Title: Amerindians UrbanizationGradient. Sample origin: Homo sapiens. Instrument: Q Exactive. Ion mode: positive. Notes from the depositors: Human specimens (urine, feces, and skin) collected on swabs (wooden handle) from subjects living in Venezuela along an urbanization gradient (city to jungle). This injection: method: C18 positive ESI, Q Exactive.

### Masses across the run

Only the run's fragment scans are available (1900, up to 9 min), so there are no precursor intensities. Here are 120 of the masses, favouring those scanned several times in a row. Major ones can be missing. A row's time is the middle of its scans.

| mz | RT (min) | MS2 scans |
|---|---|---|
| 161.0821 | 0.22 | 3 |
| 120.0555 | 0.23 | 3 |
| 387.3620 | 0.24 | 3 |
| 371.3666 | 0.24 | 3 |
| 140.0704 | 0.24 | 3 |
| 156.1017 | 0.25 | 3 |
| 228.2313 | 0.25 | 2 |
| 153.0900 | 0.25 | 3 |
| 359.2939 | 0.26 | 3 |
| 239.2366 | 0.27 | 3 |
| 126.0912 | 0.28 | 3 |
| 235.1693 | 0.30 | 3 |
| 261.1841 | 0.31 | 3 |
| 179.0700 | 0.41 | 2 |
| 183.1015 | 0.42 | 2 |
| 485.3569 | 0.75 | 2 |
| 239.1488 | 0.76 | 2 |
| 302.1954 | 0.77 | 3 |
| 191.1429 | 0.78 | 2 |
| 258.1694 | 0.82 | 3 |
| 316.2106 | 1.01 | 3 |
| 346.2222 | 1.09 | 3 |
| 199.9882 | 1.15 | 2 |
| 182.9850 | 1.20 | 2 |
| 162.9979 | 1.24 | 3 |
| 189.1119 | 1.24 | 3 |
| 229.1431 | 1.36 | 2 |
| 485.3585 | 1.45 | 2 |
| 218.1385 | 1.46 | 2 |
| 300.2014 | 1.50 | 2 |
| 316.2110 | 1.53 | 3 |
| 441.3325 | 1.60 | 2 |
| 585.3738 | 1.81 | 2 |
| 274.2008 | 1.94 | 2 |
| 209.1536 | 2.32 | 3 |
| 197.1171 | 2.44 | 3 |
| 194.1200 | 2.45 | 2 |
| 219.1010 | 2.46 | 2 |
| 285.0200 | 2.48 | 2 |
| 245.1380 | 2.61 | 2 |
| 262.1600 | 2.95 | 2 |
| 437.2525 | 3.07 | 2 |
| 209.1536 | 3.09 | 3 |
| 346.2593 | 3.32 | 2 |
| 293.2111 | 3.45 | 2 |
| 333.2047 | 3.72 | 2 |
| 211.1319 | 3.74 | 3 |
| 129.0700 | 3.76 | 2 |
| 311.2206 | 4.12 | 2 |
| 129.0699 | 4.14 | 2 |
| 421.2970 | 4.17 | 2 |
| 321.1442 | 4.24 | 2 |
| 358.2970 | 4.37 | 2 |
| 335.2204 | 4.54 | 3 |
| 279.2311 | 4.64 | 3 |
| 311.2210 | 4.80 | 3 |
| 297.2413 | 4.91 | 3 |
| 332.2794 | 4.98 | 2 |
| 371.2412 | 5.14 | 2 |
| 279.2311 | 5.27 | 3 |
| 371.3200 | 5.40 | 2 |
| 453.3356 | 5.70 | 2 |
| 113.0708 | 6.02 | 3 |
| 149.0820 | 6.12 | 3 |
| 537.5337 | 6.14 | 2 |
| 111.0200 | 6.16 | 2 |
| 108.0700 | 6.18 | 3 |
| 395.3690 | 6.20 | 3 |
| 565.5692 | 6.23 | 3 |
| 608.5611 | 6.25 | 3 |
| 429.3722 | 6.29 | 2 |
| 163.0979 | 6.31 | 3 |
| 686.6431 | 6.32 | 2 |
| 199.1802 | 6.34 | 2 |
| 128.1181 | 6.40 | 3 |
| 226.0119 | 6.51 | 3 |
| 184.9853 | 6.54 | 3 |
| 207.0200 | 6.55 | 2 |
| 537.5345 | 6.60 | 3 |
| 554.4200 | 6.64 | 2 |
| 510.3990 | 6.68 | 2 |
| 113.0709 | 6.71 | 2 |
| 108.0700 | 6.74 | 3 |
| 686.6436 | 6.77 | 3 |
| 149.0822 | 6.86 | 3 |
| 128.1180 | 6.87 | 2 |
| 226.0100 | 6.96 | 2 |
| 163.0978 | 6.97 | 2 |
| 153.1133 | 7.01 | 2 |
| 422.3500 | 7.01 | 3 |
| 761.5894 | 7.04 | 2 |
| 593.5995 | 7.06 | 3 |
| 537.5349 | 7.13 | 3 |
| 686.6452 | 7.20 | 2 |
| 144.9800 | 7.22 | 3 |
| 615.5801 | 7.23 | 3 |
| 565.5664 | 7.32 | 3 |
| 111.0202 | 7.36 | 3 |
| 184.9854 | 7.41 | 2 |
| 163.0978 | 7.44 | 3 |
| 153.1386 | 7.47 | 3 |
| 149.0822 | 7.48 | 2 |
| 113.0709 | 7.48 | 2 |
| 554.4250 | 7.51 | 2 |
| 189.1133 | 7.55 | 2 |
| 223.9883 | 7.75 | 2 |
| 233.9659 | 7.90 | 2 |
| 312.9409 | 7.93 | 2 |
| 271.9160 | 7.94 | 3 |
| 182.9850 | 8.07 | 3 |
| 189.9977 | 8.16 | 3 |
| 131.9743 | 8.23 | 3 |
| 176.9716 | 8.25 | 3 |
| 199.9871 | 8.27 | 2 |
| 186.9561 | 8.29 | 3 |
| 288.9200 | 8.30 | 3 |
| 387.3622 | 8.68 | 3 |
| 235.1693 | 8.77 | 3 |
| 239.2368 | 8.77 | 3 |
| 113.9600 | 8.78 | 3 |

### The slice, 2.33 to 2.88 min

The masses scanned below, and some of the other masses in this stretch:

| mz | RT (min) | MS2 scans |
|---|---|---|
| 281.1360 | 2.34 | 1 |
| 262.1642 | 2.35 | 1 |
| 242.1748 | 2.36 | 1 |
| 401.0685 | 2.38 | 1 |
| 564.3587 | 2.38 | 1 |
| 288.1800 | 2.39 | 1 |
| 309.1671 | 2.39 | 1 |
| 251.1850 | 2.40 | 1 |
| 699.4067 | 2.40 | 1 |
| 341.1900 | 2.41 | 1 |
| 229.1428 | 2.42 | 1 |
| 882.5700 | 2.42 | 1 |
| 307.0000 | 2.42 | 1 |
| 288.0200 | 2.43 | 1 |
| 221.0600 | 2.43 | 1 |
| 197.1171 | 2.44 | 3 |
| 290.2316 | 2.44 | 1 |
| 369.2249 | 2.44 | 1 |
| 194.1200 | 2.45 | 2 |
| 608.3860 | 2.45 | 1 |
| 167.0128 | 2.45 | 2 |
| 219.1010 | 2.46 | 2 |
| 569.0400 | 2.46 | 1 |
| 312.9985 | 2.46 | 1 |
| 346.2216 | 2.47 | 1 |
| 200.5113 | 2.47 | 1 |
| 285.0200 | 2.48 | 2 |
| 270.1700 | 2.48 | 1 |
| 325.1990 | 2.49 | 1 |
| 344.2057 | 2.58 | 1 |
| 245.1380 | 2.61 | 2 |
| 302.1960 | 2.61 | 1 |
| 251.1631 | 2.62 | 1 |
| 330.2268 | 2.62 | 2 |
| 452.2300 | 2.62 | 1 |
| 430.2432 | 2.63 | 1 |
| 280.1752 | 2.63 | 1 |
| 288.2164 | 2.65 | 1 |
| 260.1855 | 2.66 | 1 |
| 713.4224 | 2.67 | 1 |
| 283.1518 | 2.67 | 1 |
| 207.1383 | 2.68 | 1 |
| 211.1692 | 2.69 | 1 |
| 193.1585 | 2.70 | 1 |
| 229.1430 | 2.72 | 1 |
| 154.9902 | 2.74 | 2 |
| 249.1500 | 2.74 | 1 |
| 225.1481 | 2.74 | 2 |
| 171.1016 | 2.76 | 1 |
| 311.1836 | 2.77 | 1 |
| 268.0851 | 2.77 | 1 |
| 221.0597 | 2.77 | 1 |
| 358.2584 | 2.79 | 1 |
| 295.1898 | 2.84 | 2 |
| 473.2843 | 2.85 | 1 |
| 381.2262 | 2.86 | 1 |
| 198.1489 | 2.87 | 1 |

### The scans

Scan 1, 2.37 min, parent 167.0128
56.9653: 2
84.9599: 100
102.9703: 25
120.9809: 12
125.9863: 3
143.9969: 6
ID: Likely calcium adduct ion: CaC5H7N2O2+.

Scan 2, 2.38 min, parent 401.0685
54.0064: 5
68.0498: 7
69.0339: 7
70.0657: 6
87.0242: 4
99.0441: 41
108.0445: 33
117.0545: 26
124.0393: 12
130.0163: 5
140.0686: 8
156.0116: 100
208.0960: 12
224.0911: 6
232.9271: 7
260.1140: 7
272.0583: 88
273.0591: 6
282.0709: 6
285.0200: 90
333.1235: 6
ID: Low-mass fragments fit 117.0545 C5H9O3+, 70.0657 C4H8N+, 69.0339 C4H5O+, 68.0498 C4H6N+.

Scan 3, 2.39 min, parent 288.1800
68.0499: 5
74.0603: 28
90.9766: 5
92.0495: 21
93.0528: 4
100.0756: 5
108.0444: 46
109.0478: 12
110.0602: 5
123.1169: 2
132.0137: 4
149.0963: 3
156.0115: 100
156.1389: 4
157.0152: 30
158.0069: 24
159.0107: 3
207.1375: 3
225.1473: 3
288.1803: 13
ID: Best ion formula, uncertain: C14H26NO5+. A better scan would help confirm this.

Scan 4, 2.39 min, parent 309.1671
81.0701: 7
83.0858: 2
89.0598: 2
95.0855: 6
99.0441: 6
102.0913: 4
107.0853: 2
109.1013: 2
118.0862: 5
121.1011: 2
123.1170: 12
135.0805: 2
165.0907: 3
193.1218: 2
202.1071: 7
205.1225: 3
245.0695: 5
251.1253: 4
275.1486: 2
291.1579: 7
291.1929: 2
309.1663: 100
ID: Best ion formula, uncertain: C15H26NaO5+. A better scan would help confirm this.
Assigned peaks: m/z 309.1663 C15H26NaO5+ (precursor); m/z 291.1579 C15H24NaO4+; m/z 251.1253 C12H20NaO4+; m/z 205.1225 C13H17O2+; m/z 193.1218 C12H17O2+; m/z 165.0907 C10H13O2+; m/z 135.0805 C9H11O+; m/z 123.1170 C9H15+; m/z 109.1013 C8H13+; m/z 107.0853 C8H11+; m/z 99.0441 C5H7O2+; m/z 95.0855 C7H11+; m/z 89.0598 C4H9O2+; m/z 83.0858 C6H11+; m/z 81.0701 C6H9+

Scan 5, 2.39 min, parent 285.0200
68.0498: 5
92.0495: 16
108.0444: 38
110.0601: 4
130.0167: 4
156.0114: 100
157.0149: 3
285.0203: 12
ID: C10H9ClN4O2S, seen as [M+H]+. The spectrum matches Sulfachloropyridazine, n1nc(NS(=O)(=O)c2ccc(N)cc2)ccc1Cl (MSI level 2). The spectrum does not separate it from Sulfaclozine (Nc1ccc(S(=O)(=O)Nc2cncc(Cl)n2)cc1).
Assigned peaks: m/z 285.0203 C10H10ClN4O2S+ (precursor); m/z 156.0114 C6H6NO2S+; m/z 130.0167 C4H5ClN3+; m/z 110.0601 C6H8NO+; m/z 108.0444 C6H6NO+; m/z 92.0495 C6H6N+; m/z 68.0498 C4H6N+

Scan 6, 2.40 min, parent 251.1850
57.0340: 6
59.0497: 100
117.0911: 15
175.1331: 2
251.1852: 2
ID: [M+H]+ of C12H26O5; best candidate, uncertain: Tetrapropylene glycol, CC(O)COC(C)COC(C)COC(C)CO.
Structure candidates for C12H26O5 [M+H]+, most likely first: Tetrapropylene glycol, CC(O)COC(C)COC(C)COC(C)CO 0.53; CC(O)COCC(C)OC(C)COCC(C)O 0.07; 1-[2-[2-(2-hydroxypropoxy)propoxy]propoxy]propan-2-ol, CC(O)COCC(C)OCC(C)OCC(C)O 0.06; 3-[3-[3-(3-hydroxypropoxy)propoxy]propoxy]propan-1-ol, OCCCOCCCOCCCOCCCO 0.04; not listed 0.30
Assigned peaks: m/z 251.1852 C12H27O5+ (precursor); m/z 117.0911 C6H13O2+; m/z 59.0497 C3H7O+; m/z 57.0340 C3H5O+

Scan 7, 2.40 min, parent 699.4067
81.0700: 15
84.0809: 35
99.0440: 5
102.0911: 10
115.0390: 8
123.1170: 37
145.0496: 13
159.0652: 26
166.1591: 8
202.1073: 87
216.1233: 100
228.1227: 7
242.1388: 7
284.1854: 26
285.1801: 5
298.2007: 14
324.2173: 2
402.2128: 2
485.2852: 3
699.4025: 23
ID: Low-mass fragments fit 166.1591 C11H20N+, 123.1170 C9H15+, 115.0390 C5H7O3+, 84.0809 C5H10N+, 81.0700 C6H9+. Often a marker: 84.0809 (lysine or pipecolate immonium); isomers are possible.

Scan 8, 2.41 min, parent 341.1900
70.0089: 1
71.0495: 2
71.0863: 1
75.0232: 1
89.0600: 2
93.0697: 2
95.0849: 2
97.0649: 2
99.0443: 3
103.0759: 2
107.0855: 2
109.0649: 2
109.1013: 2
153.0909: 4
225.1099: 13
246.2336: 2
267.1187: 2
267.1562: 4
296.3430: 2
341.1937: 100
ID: Low-mass fragments fit 109.1013 C8H13+, 107.0855 C8H11+, 103.0759 C5H11O2+, 95.0849 C7H11+, 93.0697 C7H9+, 89.0600 C4H9O2+, 71.0863 C5H11+, 71.0495 C4H7O+. Often a marker: 89.0600 (polyethylene glycol unit); isomers are possible.

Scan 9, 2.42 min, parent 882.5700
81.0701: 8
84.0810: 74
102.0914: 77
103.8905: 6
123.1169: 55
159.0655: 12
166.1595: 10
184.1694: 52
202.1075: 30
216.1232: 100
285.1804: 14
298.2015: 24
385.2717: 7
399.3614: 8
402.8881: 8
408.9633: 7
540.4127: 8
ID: Low-mass fragments fit 166.1595 C11H20N+, 123.1169 C9H15+, 84.0810 C5H10N+, 81.0701 C6H9+. Often a marker: 84.0810 (lysine or pipecolate immonium); isomers are possible.

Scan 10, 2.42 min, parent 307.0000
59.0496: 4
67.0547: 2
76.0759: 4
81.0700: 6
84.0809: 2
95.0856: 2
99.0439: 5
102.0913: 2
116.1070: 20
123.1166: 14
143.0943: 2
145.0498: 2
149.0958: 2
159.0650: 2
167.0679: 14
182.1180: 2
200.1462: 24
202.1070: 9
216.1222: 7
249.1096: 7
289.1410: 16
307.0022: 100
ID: Appears at about the same time as scan 5, and the two masses fit one molecule, C10H9ClN4O2S, as [M+H]+ there and [M+Na]+ here. From this scan alone: Low-mass fragments fit 95.0856 C7H11+, 84.0809 C5H10N+, 81.0700 C6H9+, 76.0759 C3H10NO+, 67.0547 C5H7+, 59.0496 C3H7O+.

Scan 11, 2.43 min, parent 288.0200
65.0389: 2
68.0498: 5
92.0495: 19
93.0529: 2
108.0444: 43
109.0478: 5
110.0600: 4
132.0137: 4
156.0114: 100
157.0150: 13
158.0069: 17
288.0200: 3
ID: [M+H]+ of C10H10ClN3O3S; best candidate, uncertain: Cc1onc(NS(=O)(=O)c2ccc(N)cc2)c1Cl.
Structure candidates for C10H10ClN3O3S [M+H]+, most likely first: Cc1onc(NS(=O)(=O)c2ccc(N)cc2)c1Cl 0.67; not listed 0.33
Assigned peaks: m/z 288.0200 C10H11ClN3O3S+ (precursor); m/z 156.0114 C6H6NO2S+; m/z 110.0600 C6H8NO+; m/z 108.0444 C6H6NO+; m/z 92.0495 C6H6N+; m/z 68.0498 C4H6N+

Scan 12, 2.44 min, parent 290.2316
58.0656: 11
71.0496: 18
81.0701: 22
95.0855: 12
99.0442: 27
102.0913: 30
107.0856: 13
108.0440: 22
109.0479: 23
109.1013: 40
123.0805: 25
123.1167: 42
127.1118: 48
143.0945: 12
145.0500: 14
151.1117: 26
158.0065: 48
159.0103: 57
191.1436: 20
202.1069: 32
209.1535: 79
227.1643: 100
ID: Composition C15H32NO4+; not identified further. A better scan would help confirm this.
Assigned peaks: m/z 227.1643 C13H23O3+; m/z 209.1535 C13H21O2+; m/z 191.1436 C13H19O+; m/z 151.1117 C10H15O+; m/z 145.0500 C6H9O4+; m/z 127.1118 C8H15O+; m/z 123.1167 C9H15+; m/z 123.0805 C8H11O+; m/z 109.1013 C8H13+; m/z 107.0856 C8H11+; m/z 99.0442 C5H7O2+; m/z 95.0855 C7H11+; m/z 81.0701 C6H9+; m/z 71.0496 C4H7O+

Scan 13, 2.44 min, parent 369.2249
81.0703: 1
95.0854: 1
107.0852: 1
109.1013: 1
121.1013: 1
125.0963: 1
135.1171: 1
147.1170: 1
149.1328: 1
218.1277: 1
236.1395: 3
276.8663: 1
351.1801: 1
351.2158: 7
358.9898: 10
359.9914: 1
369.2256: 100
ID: Best ion formula, uncertain: C18H34NaO6+. A better scan would help confirm this.

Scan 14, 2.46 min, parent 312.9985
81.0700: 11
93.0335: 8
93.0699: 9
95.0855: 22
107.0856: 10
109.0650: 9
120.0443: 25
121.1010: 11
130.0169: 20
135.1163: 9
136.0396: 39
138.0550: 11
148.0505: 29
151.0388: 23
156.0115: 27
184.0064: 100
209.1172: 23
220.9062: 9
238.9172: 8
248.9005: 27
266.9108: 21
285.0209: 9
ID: Low-mass fragments fit 107.0856 C8H11+, 95.0855 C7H11+, 93.0699 C7H9+, 81.0700 C6H9+.

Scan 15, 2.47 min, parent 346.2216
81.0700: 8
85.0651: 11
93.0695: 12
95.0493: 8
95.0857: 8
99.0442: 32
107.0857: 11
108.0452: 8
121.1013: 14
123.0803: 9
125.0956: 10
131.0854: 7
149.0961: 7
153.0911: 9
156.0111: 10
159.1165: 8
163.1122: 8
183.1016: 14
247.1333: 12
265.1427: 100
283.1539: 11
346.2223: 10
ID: Likely formula C17H28O6 ([M+NH4]+, ion C17H32NO6+). A better scan would help confirm this.
Assigned peaks: m/z 346.2223 C17H32NO6+ (precursor); m/z 283.1539 C15H23O5+; m/z 265.1427 C15H21O4+; m/z 247.1333 C15H19O3+; m/z 183.1016 C10H15O3+; m/z 163.1122 C11H15O+; m/z 159.1165 C12H15+; m/z 153.0911 C9H13O2+; m/z 149.0961 C10H13O+; m/z 131.0854 C10H11+; m/z 125.0956 C8H13O+; m/z 123.0803 C8H11O+; m/z 107.0857 C8H11+; m/z 99.0442 C5H7O2+; m/z 95.0857 C7H11+; m/z 95.0493 C6H7O+; m/z 93.0695 C7H9+; m/z 85.0651 C5H9O+; m/z 81.0700 C6H9+

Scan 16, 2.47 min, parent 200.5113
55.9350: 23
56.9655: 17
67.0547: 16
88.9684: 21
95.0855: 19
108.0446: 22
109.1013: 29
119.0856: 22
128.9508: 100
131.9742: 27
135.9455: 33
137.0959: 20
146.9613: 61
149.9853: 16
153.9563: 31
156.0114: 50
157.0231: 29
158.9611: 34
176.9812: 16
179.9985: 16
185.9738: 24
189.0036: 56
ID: Likely inorganic or metal-containing ion.

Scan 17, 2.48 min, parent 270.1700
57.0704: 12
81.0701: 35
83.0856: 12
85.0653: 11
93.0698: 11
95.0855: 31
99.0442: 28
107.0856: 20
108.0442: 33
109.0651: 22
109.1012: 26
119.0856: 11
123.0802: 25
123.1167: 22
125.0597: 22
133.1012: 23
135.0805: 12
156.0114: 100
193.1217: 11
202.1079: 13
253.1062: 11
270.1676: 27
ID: Best ion formula, uncertain: C14H24NO4+.
Assigned peaks: m/z 270.1676 C14H24NO4+ (precursor); m/z 202.1079 C9H16NO4+; m/z 193.1217 C12H17O2+; m/z 135.0805 C9H11O+; m/z 133.1012 C10H13+; m/z 125.0597 C7H9O2+; m/z 123.1167 C9H15+; m/z 123.0802 C8H11O+; m/z 119.0856 C9H11+; m/z 109.1012 C8H13+; m/z 109.0651 C7H9O+; m/z 107.0856 C8H11+; m/z 99.0442 C5H7O2+; m/z 95.0855 C7H11+; m/z 93.0698 C7H9+; m/z 85.0653 C5H9O+; m/z 83.0856 C6H11+; m/z 81.0701 C6H9+; m/z 57.0704 C4H9+

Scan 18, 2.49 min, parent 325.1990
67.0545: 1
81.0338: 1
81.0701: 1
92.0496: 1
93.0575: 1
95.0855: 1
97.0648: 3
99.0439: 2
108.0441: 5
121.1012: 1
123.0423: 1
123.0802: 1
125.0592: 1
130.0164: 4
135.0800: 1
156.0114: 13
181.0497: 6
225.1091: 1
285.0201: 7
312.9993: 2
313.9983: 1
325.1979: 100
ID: Low-mass fragments fit 95.0855 C7H11+, 92.0496 C6H6N+, 81.0701 C6H9+, 81.0338 C5H5O+, 67.0545 C5H7+.

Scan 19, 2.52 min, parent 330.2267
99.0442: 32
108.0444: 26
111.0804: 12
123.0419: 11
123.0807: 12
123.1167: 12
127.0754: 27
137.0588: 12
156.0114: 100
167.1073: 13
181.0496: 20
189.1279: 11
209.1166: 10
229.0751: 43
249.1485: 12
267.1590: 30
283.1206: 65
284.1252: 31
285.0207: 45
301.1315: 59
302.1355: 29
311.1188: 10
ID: Best ion formula, uncertain: C17H32NO5+. Some main peaks are unassigned, so the spectrum may be mixed.

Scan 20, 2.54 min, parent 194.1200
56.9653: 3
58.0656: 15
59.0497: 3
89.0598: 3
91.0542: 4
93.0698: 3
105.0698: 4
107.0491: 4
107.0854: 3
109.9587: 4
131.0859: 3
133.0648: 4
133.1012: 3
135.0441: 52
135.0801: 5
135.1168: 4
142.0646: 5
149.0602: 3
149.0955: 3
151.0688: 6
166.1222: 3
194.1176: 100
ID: Low-mass fragments fit 89.0598 C4H9O2+, 58.0656 C3H8N+.

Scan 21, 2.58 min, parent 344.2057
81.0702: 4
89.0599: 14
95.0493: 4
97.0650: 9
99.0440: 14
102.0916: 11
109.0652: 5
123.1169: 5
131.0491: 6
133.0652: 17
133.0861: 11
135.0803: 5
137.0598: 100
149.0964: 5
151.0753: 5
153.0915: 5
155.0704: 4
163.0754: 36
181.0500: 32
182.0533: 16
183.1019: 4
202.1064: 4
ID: Best ion formula, uncertain: C17H30NO6+.
Assigned peaks: m/z 202.1064 C9H16NO4+; m/z 183.1019 C10H15O3+; m/z 181.0500 C9H9O4+; m/z 163.0754 C10H11O2+; m/z 155.0704 C8H11O3+; m/z 153.0915 C9H13O2+; m/z 151.0753 C9H11O2+; m/z 149.0964 C10H13O+; m/z 137.0598 C8H9O2+; m/z 135.0803 C9H11O+; m/z 133.0861 C6H13O3+; m/z 133.0652 C9H9O+; m/z 131.0491 C9H7O+; m/z 123.1169 C9H15+; m/z 109.0652 C7H9O+; m/z 99.0440 C5H7O2+; m/z 97.0650 C6H9O+; m/z 95.0493 C6H7O+; m/z 89.0599 C4H9O2+; m/z 81.0702 C6H9+

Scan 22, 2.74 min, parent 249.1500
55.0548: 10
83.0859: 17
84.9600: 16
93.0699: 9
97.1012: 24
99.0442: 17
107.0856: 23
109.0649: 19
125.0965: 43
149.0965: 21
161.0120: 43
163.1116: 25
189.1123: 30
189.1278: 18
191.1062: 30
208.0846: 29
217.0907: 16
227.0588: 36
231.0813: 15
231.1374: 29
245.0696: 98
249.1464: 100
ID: Low-mass fragments fit 149.0965 C10H13O+, 125.0965 C8H13O+, 107.0856 C8H11+, 97.1012 C7H13+, 93.0699 C7H9+, 83.0859 C6H11+, 55.0548 C4H7+.

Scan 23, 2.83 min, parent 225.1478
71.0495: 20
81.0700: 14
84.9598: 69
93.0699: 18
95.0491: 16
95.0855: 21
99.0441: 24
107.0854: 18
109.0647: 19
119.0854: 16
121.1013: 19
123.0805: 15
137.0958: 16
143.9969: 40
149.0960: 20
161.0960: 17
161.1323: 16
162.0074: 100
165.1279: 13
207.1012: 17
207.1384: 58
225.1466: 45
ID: Likely formula C13H20O3 ([M+H]+, ion C13H21O3+).
Assigned peaks: m/z 225.1466 C13H21O3+ (precursor); m/z 207.1384 C13H19O2+; m/z 165.1279 C11H17O+; m/z 161.1323 C12H17+; m/z 161.0960 C11H13O+; m/z 149.0960 C10H13O+; m/z 137.0958 C9H13O+; m/z 123.0805 C8H11O+; m/z 119.0854 C9H11+; m/z 109.0647 C7H9O+; m/z 107.0854 C8H11+; m/z 99.0441 C5H7O2+; m/z 95.0855 C7H11+; m/z 95.0491 C6H7O+; m/z 93.0699 C7H9+; m/z 81.0700 C6H9+; m/z 71.0495 C4H7O+

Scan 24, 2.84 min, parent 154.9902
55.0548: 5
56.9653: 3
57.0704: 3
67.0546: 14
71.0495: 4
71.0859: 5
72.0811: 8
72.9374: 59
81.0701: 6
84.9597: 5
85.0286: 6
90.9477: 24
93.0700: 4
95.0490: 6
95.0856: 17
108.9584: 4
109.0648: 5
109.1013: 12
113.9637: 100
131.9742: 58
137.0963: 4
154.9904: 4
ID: Likely iron adduct ion: FeC4H7N2O+.

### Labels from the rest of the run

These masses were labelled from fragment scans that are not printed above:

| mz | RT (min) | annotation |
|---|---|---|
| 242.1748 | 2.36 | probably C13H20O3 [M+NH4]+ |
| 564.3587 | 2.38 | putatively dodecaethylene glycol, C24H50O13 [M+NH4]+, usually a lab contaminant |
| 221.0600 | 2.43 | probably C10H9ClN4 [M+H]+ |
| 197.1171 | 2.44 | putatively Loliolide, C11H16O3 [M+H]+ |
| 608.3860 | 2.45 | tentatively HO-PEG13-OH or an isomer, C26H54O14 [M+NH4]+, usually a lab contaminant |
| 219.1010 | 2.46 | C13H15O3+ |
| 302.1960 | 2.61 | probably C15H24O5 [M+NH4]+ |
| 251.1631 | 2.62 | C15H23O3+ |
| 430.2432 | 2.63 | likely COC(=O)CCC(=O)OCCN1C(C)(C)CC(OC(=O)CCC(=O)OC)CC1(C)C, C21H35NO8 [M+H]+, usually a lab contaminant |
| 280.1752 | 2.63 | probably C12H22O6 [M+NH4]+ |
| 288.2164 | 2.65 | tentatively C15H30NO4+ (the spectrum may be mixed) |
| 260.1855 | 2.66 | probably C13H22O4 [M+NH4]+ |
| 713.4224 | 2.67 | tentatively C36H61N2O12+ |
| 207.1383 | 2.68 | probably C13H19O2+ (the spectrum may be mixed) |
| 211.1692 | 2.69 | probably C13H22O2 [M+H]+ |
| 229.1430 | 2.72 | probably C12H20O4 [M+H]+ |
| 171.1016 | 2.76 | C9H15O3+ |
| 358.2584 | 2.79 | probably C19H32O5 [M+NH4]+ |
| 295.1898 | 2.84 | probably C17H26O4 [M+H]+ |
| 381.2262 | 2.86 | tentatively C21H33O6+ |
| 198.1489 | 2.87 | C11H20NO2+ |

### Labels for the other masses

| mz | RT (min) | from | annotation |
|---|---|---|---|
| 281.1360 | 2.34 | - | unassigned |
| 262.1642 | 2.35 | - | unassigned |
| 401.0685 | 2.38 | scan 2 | unassigned |
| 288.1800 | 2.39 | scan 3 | tentatively C14H26NO5+ |
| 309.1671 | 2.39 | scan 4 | tentatively C15H26NaO5+ |
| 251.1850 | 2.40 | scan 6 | tentatively Tetrapropylene glycol, C12H26O5 [M+H]+, usually a lab contaminant |
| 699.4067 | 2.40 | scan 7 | unassigned |
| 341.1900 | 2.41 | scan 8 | unassigned |
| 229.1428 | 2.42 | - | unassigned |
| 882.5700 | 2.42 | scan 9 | unassigned |
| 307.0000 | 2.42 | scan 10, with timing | probably [M+Na]+ of the molecule that gives 285.0200 (putatively Sulfachloropyridazine or an isomer), often an added standard |
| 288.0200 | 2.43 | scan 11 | tentatively Cc1onc(NS(=O)(=O)c2ccc(N)cc2)c1Cl, C10H10ClN3O3S [M+H]+, often an added standard |
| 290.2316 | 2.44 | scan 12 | probably C15H32NO4+ |
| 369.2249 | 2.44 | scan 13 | tentatively C18H34NaO6+ |
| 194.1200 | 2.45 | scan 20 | unassigned |
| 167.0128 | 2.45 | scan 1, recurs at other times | probably a calcium adduct ion (perhaps background, or a peak's tail) |
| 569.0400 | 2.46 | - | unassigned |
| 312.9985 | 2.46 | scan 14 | unassigned |
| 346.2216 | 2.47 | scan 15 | probably C17H28O6 [M+NH4]+ |
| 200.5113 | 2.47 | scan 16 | probably an inorganic or metal-containing ion |
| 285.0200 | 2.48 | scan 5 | putatively Sulfachloropyridazine or an isomer, C10H9ClN4O2S [M+H]+, often an added standard |
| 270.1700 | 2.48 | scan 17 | tentatively C14H24NO4+ |
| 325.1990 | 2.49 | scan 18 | unassigned |
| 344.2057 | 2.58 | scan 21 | tentatively C17H30NO6+ |
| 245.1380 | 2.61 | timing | probably [M+H-H2O]+ of the molecule that gives 280.1752 (C12H22O6) |
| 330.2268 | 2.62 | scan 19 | tentatively C17H32NO5+ (the spectrum may be mixed) |
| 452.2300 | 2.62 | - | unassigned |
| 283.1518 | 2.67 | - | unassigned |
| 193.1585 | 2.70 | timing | probably [M+H-H2O]+ of the molecule that gives 211.1692 (C13H22O2) |
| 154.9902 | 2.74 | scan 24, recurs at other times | probably an iron adduct ion (perhaps background, or a peak's tail) |
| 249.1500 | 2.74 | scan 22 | unassigned |
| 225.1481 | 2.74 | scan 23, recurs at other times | probably C13H20O3 [M+H]+ (perhaps background, or a peak's tail) |
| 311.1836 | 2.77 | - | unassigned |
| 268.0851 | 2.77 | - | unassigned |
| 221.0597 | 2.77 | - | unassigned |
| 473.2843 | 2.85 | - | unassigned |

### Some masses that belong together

- At 2.48 min, 2 masses probably come from one molecule, putatively Sulfachloropyridazine or an isomer (C10H9ClN4O2S), often an added standard: 285.0200 [M+H]+ and 307.0000 [M+Na]+.
- At 2.63 min, 2 masses probably come from one molecule, C12H22O6: 280.1752 [M+NH4]+ and 245.1380 [M+H-H2O]+.
- At 2.69 min, 2 masses probably come from one molecule, C13H22O2: 211.1692 [M+H]+ and 193.1585 [M+H-H2O]+.